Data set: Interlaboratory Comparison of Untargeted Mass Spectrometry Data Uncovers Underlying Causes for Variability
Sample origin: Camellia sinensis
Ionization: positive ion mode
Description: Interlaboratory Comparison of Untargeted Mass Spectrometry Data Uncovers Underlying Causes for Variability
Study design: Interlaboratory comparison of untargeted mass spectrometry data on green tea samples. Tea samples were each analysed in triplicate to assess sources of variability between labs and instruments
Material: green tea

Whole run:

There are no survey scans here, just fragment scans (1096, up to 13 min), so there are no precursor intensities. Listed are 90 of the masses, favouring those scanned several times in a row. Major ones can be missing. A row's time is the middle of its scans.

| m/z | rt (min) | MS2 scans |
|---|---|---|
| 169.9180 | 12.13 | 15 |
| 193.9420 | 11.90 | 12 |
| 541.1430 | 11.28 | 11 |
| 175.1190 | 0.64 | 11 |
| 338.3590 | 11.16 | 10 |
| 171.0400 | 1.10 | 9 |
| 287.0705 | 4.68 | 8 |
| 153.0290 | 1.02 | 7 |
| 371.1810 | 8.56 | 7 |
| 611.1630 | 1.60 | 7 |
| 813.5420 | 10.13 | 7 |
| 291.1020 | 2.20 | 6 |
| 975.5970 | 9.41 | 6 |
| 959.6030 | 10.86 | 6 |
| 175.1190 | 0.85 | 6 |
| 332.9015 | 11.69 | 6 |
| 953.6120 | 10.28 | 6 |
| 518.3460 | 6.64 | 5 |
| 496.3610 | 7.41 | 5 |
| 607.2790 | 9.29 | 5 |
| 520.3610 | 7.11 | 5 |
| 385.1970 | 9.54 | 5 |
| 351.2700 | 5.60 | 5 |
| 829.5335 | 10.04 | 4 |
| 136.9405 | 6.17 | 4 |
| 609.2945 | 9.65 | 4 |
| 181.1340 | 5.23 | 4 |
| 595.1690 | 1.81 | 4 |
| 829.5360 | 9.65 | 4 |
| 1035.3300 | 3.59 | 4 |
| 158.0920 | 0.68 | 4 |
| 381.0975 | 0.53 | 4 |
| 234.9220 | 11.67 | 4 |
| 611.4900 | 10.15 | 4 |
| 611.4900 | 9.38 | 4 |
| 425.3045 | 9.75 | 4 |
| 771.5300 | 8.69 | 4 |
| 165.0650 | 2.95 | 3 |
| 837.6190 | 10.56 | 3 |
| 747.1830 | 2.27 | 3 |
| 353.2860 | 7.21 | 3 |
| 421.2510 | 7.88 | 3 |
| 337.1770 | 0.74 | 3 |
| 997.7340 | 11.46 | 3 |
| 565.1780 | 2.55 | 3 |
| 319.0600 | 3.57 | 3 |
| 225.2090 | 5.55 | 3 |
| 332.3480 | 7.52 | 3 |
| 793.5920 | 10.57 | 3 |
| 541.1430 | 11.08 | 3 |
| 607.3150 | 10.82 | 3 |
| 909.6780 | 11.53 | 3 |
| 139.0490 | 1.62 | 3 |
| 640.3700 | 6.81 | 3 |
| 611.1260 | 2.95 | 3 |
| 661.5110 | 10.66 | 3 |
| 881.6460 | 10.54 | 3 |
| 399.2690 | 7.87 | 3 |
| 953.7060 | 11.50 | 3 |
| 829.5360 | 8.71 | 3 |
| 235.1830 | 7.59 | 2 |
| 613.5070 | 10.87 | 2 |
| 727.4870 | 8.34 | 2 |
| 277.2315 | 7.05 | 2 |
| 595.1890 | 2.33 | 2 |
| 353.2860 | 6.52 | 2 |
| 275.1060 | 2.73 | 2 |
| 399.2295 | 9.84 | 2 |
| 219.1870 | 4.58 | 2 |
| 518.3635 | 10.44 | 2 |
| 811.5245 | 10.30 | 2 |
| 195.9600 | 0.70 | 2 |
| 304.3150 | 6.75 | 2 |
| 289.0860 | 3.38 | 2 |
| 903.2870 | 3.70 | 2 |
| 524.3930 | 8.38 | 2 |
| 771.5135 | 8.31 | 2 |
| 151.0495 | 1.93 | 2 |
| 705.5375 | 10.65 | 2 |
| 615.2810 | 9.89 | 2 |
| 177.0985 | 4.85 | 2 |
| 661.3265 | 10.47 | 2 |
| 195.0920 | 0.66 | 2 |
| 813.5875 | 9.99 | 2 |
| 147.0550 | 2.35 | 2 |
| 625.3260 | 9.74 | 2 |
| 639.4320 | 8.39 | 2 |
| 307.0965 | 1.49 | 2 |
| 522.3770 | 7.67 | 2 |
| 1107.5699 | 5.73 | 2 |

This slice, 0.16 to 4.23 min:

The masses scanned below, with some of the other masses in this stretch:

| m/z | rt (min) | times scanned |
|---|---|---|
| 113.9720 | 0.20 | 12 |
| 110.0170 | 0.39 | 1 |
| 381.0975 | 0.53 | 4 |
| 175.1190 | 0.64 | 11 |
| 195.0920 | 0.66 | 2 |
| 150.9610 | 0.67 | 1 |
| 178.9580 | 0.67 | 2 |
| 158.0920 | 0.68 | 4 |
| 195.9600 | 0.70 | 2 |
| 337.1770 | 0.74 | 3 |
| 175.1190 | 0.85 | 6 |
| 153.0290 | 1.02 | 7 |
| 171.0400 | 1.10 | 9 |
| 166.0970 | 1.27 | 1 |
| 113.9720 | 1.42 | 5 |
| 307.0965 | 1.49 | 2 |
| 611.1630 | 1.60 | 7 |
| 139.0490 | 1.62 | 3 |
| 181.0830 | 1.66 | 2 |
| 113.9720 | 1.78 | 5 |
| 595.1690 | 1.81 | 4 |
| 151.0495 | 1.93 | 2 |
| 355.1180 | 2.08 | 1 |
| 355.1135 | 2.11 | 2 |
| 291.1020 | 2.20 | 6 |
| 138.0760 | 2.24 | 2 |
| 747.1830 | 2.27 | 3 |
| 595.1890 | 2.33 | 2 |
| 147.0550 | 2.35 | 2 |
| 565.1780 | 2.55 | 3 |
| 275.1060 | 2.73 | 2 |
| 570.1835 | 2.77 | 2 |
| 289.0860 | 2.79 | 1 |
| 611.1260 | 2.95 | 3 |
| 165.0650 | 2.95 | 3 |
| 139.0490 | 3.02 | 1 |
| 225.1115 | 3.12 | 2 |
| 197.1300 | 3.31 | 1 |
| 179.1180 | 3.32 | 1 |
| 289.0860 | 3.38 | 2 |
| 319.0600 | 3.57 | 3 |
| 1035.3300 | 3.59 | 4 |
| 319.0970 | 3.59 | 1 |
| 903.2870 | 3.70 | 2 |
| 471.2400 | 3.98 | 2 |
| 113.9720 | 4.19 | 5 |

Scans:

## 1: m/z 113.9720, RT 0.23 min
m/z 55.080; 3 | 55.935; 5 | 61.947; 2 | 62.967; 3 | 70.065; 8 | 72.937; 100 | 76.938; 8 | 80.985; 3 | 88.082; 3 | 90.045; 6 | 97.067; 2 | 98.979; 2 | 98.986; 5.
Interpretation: Reads as inorganic or metal-containing ion.

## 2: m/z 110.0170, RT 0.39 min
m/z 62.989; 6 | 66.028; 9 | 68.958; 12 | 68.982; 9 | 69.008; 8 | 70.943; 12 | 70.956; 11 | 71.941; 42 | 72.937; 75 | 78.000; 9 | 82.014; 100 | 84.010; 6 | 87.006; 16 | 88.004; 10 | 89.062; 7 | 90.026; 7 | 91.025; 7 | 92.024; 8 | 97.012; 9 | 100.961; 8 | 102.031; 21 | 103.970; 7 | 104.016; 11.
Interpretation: Reads as inorganic or metal-containing ion. A better scan would help confirm this.

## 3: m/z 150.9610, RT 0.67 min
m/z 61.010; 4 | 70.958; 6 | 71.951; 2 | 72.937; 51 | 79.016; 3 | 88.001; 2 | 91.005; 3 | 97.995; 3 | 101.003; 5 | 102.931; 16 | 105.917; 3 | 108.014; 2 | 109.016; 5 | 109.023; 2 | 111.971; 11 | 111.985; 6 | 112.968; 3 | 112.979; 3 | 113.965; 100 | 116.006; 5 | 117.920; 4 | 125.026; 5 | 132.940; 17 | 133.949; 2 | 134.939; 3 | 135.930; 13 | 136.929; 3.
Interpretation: Reads as inorganic or metal-containing ion.

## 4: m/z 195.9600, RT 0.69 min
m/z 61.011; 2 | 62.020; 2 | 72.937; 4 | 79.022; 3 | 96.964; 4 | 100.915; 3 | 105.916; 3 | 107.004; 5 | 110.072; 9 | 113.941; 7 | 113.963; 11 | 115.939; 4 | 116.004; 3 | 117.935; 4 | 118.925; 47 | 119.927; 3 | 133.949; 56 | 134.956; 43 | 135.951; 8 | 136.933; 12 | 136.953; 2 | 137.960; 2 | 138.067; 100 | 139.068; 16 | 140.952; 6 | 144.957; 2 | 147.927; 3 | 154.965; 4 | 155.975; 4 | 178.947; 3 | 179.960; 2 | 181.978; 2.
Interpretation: Reads as inorganic or metal-containing ion.

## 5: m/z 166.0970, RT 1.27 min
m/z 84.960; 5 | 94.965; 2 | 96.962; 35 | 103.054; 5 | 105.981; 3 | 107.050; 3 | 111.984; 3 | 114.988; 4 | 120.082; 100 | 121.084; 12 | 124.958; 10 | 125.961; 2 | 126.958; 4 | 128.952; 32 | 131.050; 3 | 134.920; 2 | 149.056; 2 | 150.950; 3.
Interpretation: Tentative composition C8H12N3O+. A better scan would help confirm this.

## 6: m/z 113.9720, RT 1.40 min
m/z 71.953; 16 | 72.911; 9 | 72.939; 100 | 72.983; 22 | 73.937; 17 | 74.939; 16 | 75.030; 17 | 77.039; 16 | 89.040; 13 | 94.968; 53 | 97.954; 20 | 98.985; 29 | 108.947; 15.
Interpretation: Reads as inorganic or metal-containing ion.

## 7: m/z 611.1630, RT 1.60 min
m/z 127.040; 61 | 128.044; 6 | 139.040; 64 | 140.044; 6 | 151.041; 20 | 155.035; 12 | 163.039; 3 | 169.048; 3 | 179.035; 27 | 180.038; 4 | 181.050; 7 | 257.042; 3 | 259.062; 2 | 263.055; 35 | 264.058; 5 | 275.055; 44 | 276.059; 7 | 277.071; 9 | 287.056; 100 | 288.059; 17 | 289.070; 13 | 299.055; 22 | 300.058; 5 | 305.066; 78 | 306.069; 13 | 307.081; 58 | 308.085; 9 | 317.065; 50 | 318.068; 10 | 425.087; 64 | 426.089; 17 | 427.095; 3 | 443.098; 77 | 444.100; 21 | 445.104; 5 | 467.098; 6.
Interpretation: Tentative composition C27H31O16+. A better scan would help confirm this.
Peak formulas, by exact mass: 127.040 C6H7O3+ | 139.040 C7H7O3+ | 151.041 C8H7O3+ | 155.035 C7H7O4+ | 179.035 C9H7O4+ | 181.050 C9H9O4+ | 263.055 C13H11O6+ | 275.055 C14H11O6+ | 277.071 C14H13O6+ | 287.056 C15H11O6+ | 289.070 C15H13O6+ | 299.055 C16H11O6+ | 305.066 C15H13O7+ | 307.081 C15H15O7+ | 317.065 C16H13O7+ | 443.098 C22H19O10+ | 467.098 C24H19O10+

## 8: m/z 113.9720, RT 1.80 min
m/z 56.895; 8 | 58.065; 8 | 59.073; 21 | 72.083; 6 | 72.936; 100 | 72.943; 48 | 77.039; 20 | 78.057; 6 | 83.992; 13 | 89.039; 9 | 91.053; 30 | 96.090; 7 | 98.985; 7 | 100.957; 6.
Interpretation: Reads as inorganic or metal-containing ion.

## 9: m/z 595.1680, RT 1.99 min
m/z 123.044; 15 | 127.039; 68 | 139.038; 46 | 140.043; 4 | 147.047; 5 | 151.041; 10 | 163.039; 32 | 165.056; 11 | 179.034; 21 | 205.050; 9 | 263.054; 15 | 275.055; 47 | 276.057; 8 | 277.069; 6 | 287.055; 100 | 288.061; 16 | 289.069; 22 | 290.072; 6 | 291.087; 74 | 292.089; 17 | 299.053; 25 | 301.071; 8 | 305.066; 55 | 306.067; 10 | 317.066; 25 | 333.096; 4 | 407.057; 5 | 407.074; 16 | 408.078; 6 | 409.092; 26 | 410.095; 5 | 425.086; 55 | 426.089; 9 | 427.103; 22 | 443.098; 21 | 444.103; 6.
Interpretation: Tentative composition C27H31O15+.
Peak formulas, by exact mass: 123.044 C7H7O2+ | 127.039 C6H7O3+ | 139.038 C7H7O3+ | 163.039 C9H7O3+ | 165.056 C9H9O3+ | 179.034 C9H7O4+ | 205.050 C11H9O4+ | 263.054 C13H11O6+ | 275.055 C14H11O6+ | 277.069 C14H13O6+ | 287.055 C15H11O6+ | 289.069 C15H13O6+ | 291.087 C15H15O6+ | 299.053 C16H11O6+ | 301.071 C16H13O6+ | 305.066 C15H13O7+ | 317.066 C16H13O7+ | 427.103 C22H19O9+ | 443.098 C22H19O10+

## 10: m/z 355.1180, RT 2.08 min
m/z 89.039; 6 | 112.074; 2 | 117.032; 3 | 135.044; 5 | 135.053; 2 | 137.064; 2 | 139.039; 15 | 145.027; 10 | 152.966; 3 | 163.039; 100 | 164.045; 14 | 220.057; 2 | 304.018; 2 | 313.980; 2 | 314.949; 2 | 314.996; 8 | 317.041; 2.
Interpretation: C20H19O6+; most likely C20H18O6 as [M+H]+. No structure assigned.
Ranked candidates for C20H18O6 [M+H]+: COc1cc(C=CC(=O)CC(=O)C=Cc2ccc(O)c(O)c2)ccc1O (0.40) | O=C(C=Cc1ccc(O)c(O)c1)OCC(=O)OCC=Cc1ccccc1 (in silico) (0.03) | something else (0.57)
Peak formulas, by exact mass: 89.039 C7H5+ | 135.044 C8H7O2+ | 139.039 C7H7O3+ | 145.027 C9H5O2+ | 163.039 C9H7O3+

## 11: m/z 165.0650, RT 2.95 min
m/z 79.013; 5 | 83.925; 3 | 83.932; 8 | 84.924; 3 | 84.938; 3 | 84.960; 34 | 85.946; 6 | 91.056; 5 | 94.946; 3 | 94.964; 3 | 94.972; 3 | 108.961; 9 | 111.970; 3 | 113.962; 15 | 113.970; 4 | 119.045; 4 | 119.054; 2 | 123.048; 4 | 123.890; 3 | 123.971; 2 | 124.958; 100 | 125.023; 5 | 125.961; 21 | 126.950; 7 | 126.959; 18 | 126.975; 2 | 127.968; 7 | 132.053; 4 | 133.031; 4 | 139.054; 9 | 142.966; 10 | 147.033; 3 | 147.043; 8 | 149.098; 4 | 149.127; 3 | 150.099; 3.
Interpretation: Reads as inorganic or metal-containing ion. A better scan would help confirm this.

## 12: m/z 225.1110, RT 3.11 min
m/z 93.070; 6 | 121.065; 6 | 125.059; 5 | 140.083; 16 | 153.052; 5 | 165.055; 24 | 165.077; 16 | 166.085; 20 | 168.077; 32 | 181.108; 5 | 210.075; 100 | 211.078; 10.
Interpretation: Tentative composition C12H17O4+. A better scan would help confirm this.

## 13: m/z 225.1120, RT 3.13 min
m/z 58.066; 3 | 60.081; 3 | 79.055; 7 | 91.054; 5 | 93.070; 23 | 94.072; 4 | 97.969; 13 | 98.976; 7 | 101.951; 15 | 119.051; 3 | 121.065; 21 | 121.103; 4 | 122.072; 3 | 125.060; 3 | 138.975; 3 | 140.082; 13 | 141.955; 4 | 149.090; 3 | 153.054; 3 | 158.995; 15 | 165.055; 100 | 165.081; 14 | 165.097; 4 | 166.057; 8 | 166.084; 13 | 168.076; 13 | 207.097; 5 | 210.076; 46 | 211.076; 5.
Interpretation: C12H17O4+; most likely C12H16O4 as [M+H]+. No structure assigned.
Peak formulas, by exact mass: 79.055 C6H7+ | 91.054 C7H7+ | 93.070 C7H9+ | 121.065 C8H9O+ | 165.055 C9H9O3+ (C3H8O lost)

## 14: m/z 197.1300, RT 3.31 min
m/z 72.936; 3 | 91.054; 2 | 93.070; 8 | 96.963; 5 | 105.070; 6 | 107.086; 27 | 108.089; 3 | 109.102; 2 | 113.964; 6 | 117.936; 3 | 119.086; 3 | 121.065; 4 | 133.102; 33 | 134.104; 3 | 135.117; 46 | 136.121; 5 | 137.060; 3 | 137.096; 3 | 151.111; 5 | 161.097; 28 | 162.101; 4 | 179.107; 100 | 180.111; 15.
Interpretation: Tentative composition C10H17N2O2+.

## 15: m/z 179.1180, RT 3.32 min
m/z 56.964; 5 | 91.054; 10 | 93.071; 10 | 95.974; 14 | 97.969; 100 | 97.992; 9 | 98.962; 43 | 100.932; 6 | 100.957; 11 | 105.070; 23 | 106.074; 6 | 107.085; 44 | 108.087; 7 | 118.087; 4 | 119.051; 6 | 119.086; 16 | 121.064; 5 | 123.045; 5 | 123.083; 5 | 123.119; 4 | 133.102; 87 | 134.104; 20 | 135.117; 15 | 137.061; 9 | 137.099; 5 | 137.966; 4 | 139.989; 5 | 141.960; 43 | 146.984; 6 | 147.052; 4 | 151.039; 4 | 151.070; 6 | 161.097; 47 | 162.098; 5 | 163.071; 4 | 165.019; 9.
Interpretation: The ion is C10H15N2O+.

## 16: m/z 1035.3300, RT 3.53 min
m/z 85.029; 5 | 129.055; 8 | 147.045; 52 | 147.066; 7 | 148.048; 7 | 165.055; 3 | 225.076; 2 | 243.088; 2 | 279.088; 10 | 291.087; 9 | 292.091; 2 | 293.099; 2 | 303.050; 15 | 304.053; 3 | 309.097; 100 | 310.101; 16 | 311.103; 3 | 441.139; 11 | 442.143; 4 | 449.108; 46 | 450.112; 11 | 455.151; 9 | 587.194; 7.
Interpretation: Tentative composition C48H59O25+.
Peak formulas, by exact mass: 85.029 C4H5O2+ | 129.055 C6H9O3+ | 147.045 C9H7O2+ | 147.066 C6H11O4+ | 279.088 C14H15O6+ | 291.087 C15H15O6+ | 303.050 C15H11O7+ | 309.097 C15H17O7+ | 441.139 C20H25O11+ | 449.108 C21H21O11+

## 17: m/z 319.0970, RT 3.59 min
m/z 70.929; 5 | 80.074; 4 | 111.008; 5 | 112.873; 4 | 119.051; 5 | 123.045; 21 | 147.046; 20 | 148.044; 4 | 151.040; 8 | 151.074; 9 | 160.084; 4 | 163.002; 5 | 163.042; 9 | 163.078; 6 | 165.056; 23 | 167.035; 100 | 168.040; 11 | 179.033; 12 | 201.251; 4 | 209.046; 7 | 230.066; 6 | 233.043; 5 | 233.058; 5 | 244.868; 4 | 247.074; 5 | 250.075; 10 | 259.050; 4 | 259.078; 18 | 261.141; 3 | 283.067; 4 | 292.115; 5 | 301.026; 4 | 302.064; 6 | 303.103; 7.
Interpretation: Tentative composition C20H15O4+. A better scan would help confirm this.
Peak formulas, by exact mass: 111.008 C5H3O3+ | 119.051 C8H7O+ | 123.045 C7H7O2+ | 151.040 C8H7O3+ | 165.056 C9H9O3+ | 167.035 C8H7O4+ | 179.033 C9H7O4+ | 233.058 C16H9O2+ (C4H6O2 lost) | 247.074 C17H11O2+ (C3H4O2 lost)

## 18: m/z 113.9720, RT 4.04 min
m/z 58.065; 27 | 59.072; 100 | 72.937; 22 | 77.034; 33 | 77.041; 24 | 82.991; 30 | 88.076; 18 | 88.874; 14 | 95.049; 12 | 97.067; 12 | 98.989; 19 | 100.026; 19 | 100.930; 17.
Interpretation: Reads as inorganic or metal-containing ion. A better scan would help confirm this.

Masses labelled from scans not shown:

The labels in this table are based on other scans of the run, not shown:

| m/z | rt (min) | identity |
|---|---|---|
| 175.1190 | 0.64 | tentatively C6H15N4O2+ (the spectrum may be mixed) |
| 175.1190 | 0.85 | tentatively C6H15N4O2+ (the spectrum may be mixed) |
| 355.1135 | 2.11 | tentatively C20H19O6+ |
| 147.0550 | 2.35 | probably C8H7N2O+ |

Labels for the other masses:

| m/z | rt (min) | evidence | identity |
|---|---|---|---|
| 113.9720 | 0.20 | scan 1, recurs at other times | probably an inorganic or metal-containing ion (perhaps background, or a peak's tail) |
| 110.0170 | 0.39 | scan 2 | probably an inorganic or metal-containing ion |
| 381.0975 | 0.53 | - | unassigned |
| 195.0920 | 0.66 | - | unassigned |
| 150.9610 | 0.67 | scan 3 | probably an inorganic or metal-containing ion |
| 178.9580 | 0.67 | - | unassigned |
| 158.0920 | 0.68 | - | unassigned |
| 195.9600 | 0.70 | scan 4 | probably an inorganic or metal-containing ion |
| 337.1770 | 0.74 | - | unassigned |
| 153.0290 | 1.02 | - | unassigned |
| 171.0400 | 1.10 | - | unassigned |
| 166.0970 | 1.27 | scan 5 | tentatively C8H12N3O+ |
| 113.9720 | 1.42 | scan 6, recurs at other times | probably an inorganic or metal-containing ion (perhaps background, or a peak's tail) |
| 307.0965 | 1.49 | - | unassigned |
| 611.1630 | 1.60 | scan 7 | tentatively C27H31O16+ |
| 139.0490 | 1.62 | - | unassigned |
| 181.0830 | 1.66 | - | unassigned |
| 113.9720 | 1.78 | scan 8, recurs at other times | probably an inorganic or metal-containing ion (perhaps background, or a peak's tail) |
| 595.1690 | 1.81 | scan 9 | tentatively C27H31O15+ |
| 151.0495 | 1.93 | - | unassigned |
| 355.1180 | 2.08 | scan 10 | probably C20H18O6 [M+H]+ |
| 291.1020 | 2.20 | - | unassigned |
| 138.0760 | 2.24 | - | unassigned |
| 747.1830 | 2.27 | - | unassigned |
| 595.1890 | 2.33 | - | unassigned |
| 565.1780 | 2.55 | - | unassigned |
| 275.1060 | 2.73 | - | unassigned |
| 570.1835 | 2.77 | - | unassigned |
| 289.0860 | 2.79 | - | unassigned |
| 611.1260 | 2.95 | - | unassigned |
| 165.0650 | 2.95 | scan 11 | probably an inorganic or metal-containing ion |
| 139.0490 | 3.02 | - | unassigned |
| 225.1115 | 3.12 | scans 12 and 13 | probably C12H16O4 [M+H]+ |
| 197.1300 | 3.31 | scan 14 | tentatively C10H17N2O2+ |
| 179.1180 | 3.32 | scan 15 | probably C10H15N2O+ |
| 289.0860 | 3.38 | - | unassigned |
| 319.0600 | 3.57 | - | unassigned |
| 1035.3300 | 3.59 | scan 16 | tentatively C48H59O25+ |
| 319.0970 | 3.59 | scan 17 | tentatively C20H15O4+ |
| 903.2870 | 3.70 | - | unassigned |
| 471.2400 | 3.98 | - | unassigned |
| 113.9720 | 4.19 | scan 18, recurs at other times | probably an inorganic or metal-containing ion (perhaps background, or a peak's tail) |